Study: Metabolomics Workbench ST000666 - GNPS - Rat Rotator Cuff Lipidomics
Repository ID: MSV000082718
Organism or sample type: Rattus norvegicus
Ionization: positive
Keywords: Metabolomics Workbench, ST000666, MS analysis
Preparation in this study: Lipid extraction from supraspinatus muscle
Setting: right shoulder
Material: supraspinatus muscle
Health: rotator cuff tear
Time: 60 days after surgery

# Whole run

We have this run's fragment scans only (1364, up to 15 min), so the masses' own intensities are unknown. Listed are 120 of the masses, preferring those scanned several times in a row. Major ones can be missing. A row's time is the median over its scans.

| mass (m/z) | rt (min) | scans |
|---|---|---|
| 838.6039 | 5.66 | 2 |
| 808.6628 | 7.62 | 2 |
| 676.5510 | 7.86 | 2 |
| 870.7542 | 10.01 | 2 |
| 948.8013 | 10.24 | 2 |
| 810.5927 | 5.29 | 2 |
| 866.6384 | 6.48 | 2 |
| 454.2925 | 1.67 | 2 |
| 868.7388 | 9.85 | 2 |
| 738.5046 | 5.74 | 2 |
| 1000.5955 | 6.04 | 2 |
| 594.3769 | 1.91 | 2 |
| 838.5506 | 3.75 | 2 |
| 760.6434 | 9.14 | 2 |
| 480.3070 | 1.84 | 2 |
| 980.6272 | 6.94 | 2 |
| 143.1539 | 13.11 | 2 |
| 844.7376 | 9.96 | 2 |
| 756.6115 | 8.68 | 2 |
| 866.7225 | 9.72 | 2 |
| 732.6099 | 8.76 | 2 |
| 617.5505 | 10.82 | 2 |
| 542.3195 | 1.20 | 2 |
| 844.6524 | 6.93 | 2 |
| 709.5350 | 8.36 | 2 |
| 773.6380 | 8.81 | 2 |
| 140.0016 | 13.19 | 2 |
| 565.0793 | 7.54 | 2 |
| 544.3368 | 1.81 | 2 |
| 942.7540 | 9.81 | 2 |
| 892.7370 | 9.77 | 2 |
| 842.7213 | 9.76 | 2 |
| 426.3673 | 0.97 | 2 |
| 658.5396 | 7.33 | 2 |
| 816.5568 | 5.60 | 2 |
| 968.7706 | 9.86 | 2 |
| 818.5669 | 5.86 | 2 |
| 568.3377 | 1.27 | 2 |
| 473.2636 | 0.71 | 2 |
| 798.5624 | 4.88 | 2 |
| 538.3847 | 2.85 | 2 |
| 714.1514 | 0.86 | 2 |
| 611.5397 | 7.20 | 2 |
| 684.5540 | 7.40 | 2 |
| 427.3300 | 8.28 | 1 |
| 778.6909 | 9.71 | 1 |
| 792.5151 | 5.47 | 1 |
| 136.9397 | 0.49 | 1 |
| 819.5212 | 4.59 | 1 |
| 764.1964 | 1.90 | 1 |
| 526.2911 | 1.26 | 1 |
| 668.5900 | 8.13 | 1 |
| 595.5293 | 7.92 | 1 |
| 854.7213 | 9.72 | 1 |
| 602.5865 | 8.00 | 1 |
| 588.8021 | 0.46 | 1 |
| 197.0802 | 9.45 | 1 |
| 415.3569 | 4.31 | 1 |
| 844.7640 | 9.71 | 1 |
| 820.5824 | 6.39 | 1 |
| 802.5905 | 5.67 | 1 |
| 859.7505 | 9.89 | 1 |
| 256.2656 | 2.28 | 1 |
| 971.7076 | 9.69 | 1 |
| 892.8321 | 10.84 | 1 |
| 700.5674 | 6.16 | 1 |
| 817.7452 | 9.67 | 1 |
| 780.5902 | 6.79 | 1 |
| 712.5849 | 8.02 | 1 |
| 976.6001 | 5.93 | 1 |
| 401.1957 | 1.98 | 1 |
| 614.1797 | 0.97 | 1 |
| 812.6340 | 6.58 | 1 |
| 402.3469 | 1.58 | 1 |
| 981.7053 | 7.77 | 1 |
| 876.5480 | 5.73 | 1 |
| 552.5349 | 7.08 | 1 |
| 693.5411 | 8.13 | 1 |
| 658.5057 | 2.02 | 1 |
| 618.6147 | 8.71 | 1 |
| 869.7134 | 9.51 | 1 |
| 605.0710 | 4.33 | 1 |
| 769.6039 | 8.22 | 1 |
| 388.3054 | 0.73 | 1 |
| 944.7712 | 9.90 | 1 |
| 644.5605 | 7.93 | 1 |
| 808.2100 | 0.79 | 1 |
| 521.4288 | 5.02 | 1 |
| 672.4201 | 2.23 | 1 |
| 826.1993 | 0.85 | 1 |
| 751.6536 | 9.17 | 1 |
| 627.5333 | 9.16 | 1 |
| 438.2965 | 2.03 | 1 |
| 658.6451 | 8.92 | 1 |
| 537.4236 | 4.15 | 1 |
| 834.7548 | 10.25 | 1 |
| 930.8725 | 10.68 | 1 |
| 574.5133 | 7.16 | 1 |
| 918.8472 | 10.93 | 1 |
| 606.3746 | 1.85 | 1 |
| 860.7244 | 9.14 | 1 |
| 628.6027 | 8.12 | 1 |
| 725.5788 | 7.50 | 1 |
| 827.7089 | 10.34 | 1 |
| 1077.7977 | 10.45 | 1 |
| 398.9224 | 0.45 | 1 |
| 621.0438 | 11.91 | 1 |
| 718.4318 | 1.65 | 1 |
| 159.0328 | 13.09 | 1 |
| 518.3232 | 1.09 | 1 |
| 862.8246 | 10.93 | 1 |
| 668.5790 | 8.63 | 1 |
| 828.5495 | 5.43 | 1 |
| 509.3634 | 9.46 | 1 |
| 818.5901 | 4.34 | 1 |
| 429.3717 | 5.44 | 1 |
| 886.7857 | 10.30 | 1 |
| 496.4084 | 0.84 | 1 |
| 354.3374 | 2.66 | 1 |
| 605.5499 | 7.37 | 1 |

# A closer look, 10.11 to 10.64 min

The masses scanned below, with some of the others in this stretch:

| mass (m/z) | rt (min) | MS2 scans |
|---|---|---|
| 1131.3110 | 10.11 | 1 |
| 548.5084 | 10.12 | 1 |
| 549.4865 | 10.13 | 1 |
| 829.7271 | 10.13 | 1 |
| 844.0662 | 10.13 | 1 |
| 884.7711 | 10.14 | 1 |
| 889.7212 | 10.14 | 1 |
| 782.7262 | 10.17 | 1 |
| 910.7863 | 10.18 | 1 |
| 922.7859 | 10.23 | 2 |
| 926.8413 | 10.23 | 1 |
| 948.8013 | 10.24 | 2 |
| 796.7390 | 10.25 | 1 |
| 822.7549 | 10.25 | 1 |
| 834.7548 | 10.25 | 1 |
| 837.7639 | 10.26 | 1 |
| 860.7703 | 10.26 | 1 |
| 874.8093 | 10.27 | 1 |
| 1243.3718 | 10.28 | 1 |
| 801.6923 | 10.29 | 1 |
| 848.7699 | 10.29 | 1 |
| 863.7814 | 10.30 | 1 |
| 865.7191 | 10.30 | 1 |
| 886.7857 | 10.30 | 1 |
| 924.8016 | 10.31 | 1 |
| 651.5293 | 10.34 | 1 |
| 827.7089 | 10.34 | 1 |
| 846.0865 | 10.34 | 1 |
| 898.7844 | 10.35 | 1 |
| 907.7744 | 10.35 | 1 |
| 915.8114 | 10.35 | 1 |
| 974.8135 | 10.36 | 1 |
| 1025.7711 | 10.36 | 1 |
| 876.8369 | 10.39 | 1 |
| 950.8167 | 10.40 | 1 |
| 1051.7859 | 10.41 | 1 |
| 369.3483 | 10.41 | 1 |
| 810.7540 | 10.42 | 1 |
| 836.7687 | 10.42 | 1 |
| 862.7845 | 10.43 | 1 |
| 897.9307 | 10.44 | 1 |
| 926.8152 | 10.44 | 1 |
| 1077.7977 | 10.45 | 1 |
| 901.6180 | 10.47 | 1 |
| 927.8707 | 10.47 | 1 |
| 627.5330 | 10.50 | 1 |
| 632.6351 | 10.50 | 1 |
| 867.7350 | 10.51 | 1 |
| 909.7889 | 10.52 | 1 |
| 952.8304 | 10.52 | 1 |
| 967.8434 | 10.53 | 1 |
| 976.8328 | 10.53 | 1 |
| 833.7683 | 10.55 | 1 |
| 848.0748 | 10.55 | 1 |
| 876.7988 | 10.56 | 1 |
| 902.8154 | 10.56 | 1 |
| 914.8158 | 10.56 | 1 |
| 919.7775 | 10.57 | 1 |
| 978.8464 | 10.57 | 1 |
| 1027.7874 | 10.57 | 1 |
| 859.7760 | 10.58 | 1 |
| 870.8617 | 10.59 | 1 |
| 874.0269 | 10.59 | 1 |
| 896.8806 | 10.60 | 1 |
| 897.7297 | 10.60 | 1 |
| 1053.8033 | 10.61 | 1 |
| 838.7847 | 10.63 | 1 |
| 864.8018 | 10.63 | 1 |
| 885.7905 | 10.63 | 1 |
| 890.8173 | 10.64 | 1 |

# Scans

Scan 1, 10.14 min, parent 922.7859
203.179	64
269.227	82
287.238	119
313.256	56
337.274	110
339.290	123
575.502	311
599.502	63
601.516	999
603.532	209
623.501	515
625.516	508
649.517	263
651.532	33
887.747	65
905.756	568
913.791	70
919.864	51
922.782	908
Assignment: Level 3: TG 56:7 | C59H100O6 | [M+NH4]+.

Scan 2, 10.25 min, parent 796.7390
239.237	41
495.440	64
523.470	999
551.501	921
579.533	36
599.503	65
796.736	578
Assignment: Level 3: TG 46:0 | C49H94O6 | [M+NH4]+.

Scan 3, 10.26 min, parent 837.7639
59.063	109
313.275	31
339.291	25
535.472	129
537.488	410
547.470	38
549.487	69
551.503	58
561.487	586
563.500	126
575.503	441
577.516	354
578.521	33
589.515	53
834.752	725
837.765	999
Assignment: Ion formula C51H101N2O6+; adduct and structure open. This ion alone may not settle the call.

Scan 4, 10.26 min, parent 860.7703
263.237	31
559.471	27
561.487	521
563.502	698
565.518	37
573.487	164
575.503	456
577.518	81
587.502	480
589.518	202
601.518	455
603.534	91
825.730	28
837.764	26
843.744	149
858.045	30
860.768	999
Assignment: triacylglycerol; TG 51:3; C54H98O6; [M+NH4]+. Only the total of carbons and double bonds is known.

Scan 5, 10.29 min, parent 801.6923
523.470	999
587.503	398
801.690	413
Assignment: Comes out with scan 2, and together they fit one molecule, C49H94O6, as [M+NH4]+ there and [M+Na]+ here. Going by this scan only: Best ion formula, uncertain: C51H93O6+. This scan alone may not settle the call. Estimated probability 0.70.

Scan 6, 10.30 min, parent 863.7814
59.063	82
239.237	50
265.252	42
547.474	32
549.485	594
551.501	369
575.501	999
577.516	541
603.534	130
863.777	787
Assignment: Best ion formula, uncertain: C53H103N2O6+. This ion alone may not settle the call. Estimated probability 0.86.

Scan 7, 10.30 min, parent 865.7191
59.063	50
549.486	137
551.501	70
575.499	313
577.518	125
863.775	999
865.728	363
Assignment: Appears at about the same time as scan 4, and together they fit one molecule, C54H98O6, as [M+NH4]+ there and [M+Na]+ here. So this ion is probably C54H98NaO6+.

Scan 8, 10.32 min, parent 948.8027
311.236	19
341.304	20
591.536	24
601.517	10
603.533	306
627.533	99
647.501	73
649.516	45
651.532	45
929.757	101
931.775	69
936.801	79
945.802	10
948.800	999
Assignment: Ion formula C61H106NO6+; adduct and structure open. Estimated probability 0.96. Likely class: Glycerolipids.

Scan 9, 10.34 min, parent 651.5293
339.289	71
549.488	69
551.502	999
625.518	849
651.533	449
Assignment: Reads as inorganic or metal-containing ion. Estimated probability 0.80.

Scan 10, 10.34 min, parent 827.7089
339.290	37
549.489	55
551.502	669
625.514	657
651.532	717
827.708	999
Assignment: Best ion formula, uncertain: C51H96NaO6+. Estimated probability 0.64. Likely class: Glycerolipids.

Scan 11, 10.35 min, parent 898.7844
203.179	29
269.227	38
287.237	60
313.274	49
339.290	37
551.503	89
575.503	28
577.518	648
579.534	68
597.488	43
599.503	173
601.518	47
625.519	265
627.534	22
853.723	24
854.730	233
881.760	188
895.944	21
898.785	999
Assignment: Lipid: TG 54:5 (C57H100O6, [M+NH4]+). Only the total of carbons and double bonds is known.

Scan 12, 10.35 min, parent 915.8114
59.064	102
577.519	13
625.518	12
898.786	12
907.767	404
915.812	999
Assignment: Ion formula C57H107N2O6+; adduct and structure open. This ion alone may not settle the call.

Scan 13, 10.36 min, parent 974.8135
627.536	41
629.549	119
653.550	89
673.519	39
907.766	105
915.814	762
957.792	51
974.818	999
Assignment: Best ion formula, uncertain: C63H108NO6+.

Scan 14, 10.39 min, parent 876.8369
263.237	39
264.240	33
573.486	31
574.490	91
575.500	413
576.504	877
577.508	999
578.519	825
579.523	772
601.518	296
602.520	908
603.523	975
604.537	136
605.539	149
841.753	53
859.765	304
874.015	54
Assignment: Best ion formula, uncertain: C56H110NO5+. This ion alone may not settle the call.

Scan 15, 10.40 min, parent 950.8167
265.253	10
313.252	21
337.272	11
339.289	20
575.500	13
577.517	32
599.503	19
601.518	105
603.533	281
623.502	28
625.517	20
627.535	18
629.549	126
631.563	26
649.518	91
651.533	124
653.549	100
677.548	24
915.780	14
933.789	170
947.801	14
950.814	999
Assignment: Level 3: TG 58:7 | C61H104O6 | [M+NH4]+.

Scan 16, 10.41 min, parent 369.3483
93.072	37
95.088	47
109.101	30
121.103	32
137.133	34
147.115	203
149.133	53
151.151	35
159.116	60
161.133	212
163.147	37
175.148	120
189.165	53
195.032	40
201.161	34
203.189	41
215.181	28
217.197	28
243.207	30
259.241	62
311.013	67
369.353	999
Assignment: By mass alone: 161.133 C12H17+, 149.133 C11H17+, 137.133 C10H17+, 109.101 C8H13+. Formula: undetermined. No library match.

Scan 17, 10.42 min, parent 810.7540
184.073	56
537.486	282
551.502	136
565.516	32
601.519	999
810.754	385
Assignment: triacylglycerol; TG 47:0; C50H96O6; [M+NH4]+.

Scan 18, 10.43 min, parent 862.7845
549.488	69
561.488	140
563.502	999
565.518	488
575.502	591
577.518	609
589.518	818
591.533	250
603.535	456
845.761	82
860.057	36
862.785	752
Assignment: [M+NH4]+ of TG 51:2, C54H100O6 (rule-based lipid annotation).

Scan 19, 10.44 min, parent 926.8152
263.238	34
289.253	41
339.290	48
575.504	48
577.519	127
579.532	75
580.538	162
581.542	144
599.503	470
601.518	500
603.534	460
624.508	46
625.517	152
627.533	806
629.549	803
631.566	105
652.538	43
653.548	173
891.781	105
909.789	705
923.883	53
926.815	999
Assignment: [M+NH4]+ of TG 56:5, C59H104O6 (rule-based lipid annotation).

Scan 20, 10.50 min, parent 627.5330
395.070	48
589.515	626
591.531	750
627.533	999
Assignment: Reads as inorganic or metal-containing ion. Estimated probability 0.80.

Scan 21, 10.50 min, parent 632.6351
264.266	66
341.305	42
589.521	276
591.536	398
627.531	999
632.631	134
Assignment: Reads as inorganic or metal-containing ion. This scan alone may not settle the call. Estimated probability 0.76.

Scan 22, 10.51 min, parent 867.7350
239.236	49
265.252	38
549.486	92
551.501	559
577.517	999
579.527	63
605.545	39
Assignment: Comes out with scan 18, and the two masses fit one molecule, C54H100O6, as [M+NH4]+ there and [M+Na]+ here. That would make the ion C54H100NaO6+.

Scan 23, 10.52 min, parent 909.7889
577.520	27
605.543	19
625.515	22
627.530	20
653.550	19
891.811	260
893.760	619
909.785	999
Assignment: Elutes with scan 19, and the two masses fit one molecule, C59H104O6, as [M+NH4]+ there and [M+H]+ here. That would make the ion C59H105O6+.

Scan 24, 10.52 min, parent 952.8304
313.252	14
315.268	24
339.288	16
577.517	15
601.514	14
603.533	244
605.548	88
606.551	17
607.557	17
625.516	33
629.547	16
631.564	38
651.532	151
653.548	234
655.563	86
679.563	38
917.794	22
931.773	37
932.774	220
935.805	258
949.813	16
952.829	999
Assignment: Level 3: TG 58:6 | C61H106O6 | [M+NH4]+.

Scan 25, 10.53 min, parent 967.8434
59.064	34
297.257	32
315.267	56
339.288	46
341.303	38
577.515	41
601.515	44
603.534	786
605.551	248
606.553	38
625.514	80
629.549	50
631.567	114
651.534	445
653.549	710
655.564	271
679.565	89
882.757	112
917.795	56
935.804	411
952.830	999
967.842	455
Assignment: Ion formula C61H111N2O6+; adduct and structure open. This ion alone may not settle the call. Estimated probability 0.92.

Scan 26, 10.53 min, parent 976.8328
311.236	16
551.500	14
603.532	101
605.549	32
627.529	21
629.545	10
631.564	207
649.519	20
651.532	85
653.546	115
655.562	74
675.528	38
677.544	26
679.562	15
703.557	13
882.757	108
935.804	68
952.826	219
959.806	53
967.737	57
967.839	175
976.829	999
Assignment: Neutral losses: NH3 to 959.806. Ion formula C63H110NO6+; adduct and structure open. Estimated probability 0.96. Likely class: Glycerolipids.

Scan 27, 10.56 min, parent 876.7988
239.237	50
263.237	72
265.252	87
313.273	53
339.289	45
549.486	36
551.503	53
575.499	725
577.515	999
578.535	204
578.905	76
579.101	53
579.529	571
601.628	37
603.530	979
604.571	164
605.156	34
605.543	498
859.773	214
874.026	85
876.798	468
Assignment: [M+NH4]+ of TG 52:2, C55H102O6 (rule-based lipid annotation).

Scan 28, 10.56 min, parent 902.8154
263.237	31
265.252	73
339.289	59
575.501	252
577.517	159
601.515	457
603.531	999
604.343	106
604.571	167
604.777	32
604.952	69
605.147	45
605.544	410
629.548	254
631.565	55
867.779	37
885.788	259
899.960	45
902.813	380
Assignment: triacylglycerol; TG 54:3; C57H104O6; [M+NH4]+. Only the total of carbons and double bonds is known.

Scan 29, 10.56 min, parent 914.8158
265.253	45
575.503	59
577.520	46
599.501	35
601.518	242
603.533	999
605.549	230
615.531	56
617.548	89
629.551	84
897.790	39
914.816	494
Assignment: [M+NH4]+ of TG 55:4, C58H104O6 (rule-based lipid annotation). Only the total of carbons and double bonds is known.

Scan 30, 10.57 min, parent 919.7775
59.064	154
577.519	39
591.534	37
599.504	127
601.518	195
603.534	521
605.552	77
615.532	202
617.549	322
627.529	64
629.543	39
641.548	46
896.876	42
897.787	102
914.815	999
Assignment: Appears at about the same time as scan 29, and together they fit one molecule, C58H104O6, as [M+NH4]+ there and [M+Na]+ here. That would make the ion C58H104NaO6+.

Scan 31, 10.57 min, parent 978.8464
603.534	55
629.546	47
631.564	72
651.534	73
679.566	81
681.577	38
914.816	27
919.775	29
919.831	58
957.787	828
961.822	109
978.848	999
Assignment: Neutral losses: NH3 to 961.822. Best ion formula, uncertain: C63H112NO6+.

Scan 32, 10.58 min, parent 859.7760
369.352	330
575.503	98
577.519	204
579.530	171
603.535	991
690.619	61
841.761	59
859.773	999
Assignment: Comes out with scan 27, and together they fit one molecule, C55H102O6, as [M+NH4]+ there and [M+H]+ here. That would make the ion C55H103O6+.

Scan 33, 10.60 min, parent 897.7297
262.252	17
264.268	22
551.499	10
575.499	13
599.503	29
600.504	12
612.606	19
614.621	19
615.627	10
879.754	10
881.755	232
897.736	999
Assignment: Elutes with scan 27, and together they fit one molecule, C55H102O6, as [M+NH4]+ there and [M+K]+ here. The ion is then C55H102KO6+.

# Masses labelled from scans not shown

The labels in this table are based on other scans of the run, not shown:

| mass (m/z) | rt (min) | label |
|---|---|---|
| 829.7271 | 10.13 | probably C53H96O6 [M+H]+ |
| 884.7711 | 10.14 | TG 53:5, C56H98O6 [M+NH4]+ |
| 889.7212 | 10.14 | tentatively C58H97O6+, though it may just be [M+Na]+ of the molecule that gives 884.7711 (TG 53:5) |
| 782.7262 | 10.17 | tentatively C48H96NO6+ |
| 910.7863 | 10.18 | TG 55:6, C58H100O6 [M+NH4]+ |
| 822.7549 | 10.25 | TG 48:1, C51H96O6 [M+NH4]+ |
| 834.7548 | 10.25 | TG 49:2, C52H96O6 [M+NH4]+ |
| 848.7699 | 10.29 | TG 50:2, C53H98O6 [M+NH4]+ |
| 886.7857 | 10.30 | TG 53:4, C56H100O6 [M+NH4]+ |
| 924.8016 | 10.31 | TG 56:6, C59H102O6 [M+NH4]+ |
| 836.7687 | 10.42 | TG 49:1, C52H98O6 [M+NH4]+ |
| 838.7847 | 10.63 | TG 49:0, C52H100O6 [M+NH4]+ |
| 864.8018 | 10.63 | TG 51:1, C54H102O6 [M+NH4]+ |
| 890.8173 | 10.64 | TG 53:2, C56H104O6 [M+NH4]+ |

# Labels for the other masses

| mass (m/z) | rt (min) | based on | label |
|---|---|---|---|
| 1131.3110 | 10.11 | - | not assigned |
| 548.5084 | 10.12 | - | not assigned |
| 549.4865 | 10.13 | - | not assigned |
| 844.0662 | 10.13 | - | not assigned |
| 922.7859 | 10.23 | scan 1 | TG 56:7, C59H100O6 [M+NH4]+ |
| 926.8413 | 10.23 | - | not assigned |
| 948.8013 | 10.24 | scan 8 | C61H106NO6+ |
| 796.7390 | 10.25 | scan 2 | TG 46:0, C49H94O6 [M+NH4]+ |
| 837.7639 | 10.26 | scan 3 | probably C51H101N2O6+ |
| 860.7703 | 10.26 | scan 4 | TG 51:3, C54H98O6 [M+NH4]+ |
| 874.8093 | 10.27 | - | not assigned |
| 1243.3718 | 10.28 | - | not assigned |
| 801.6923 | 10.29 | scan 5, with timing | tentatively C51H93O6+, though it may just be [M+Na]+ of the molecule that gives 796.7390 (TG 46:0) |
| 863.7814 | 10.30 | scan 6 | tentatively C53H103N2O6+ |
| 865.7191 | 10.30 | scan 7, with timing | probably [M+Na]+ of the molecule that gives 860.7703 (TG 51:3) |
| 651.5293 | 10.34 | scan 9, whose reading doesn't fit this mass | not assigned |
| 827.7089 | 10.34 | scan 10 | tentatively C51H96NaO6+ |
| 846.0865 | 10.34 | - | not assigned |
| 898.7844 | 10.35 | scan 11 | TG 54:5, C57H100O6 [M+NH4]+ |
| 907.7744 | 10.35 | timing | probably [M+H]+ of the molecule that gives 924.8016 (TG 56:6) |
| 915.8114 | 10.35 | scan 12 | probably C57H107N2O6+ |
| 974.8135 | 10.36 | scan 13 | tentatively C63H108NO6+ |
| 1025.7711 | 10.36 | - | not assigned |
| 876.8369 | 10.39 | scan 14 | tentatively C56H110NO5+ |
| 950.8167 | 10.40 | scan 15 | TG 58:7, C61H104O6 [M+NH4]+ |
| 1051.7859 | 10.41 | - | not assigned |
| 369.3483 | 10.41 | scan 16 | not assigned |
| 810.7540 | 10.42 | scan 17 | TG 47:0, C50H96O6 [M+NH4]+ |
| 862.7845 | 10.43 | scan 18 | TG 51:2, C54H100O6 [M+NH4]+ |
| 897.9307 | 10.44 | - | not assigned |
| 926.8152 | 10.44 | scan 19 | TG 56:5, C59H104O6 [M+NH4]+ |
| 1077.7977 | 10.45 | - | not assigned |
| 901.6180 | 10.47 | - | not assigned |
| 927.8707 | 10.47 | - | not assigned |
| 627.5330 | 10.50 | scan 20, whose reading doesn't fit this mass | not assigned |
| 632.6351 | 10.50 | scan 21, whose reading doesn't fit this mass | not assigned |
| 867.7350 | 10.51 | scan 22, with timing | probably [M+Na]+ of the molecule that gives 862.7845 (TG 51:2) |
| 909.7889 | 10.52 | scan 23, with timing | probably [M+H]+ of the molecule that gives 926.8152 (TG 56:5) |
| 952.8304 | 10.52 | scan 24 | TG 58:6, C61H106O6 [M+NH4]+ |
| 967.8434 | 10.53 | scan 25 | probably C61H111N2O6+ |
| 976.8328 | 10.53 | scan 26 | C63H110NO6+ |
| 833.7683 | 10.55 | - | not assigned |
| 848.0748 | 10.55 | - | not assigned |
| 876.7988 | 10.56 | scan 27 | TG 52:2, C55H102O6 [M+NH4]+ |
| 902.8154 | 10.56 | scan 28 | TG 54:3, C57H104O6 [M+NH4]+ |
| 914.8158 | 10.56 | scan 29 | TG 55:4, C58H104O6 [M+NH4]+ |
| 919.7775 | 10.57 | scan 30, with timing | probably [M+Na]+ of the molecule that gives 914.8158 (TG 55:4) |
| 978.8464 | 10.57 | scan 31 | tentatively C63H112NO6+ |
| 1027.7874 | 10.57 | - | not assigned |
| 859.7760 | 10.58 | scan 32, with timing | probably [M+H]+ of the molecule that gives 876.7988 (TG 52:2) |
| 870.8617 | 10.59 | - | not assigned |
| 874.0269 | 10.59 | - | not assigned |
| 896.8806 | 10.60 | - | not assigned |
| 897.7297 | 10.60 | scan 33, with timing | probably [M+K]+ of the molecule that gives 876.7988 (TG 52:2) |
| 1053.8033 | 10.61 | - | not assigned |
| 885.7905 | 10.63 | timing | probably [M+H]+ of the molecule that gives 902.8154 (TG 54:3) |

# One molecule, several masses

- At 10.26 min, 2 masses probably come from one molecule, TG 51:3 (C54H98O6): 860.7703 [M+NH4]+ and 865.7191 [M+Na]+.
- At 10.31 min, 2 masses probably come from one molecule, TG 56:6 (C59H102O6): 924.8016 [M+NH4]+ and 907.7744 [M+H]+.
- At 10.43 min, 2 masses probably come from one molecule, TG 51:2 (C54H100O6): 862.7845 [M+NH4]+ and 867.7350 [M+Na]+.
- At 10.44 min, 2 masses probably come from one molecule, TG 56:5 (C59H104O6): 926.8152 [M+NH4]+ and 909.7889 [M+H]+.
- At 10.56 min, 3 masses probably come from one molecule, TG 52:2 (C55H102O6): 876.7988 [M+NH4]+, 859.7760 [M+H]+ and 897.7297 [M+K]+.
- At 10.56 min, 2 masses probably come from one molecule, TG 54:3 (C57H104O6): 902.8154 [M+NH4]+ and 885.7905 [M+H]+.
- At 10.56 min, 2 masses probably come from one molecule, TG 55:4 (C58H104O6): 914.8158 [M+NH4]+ and 919.7775 [M+Na]+.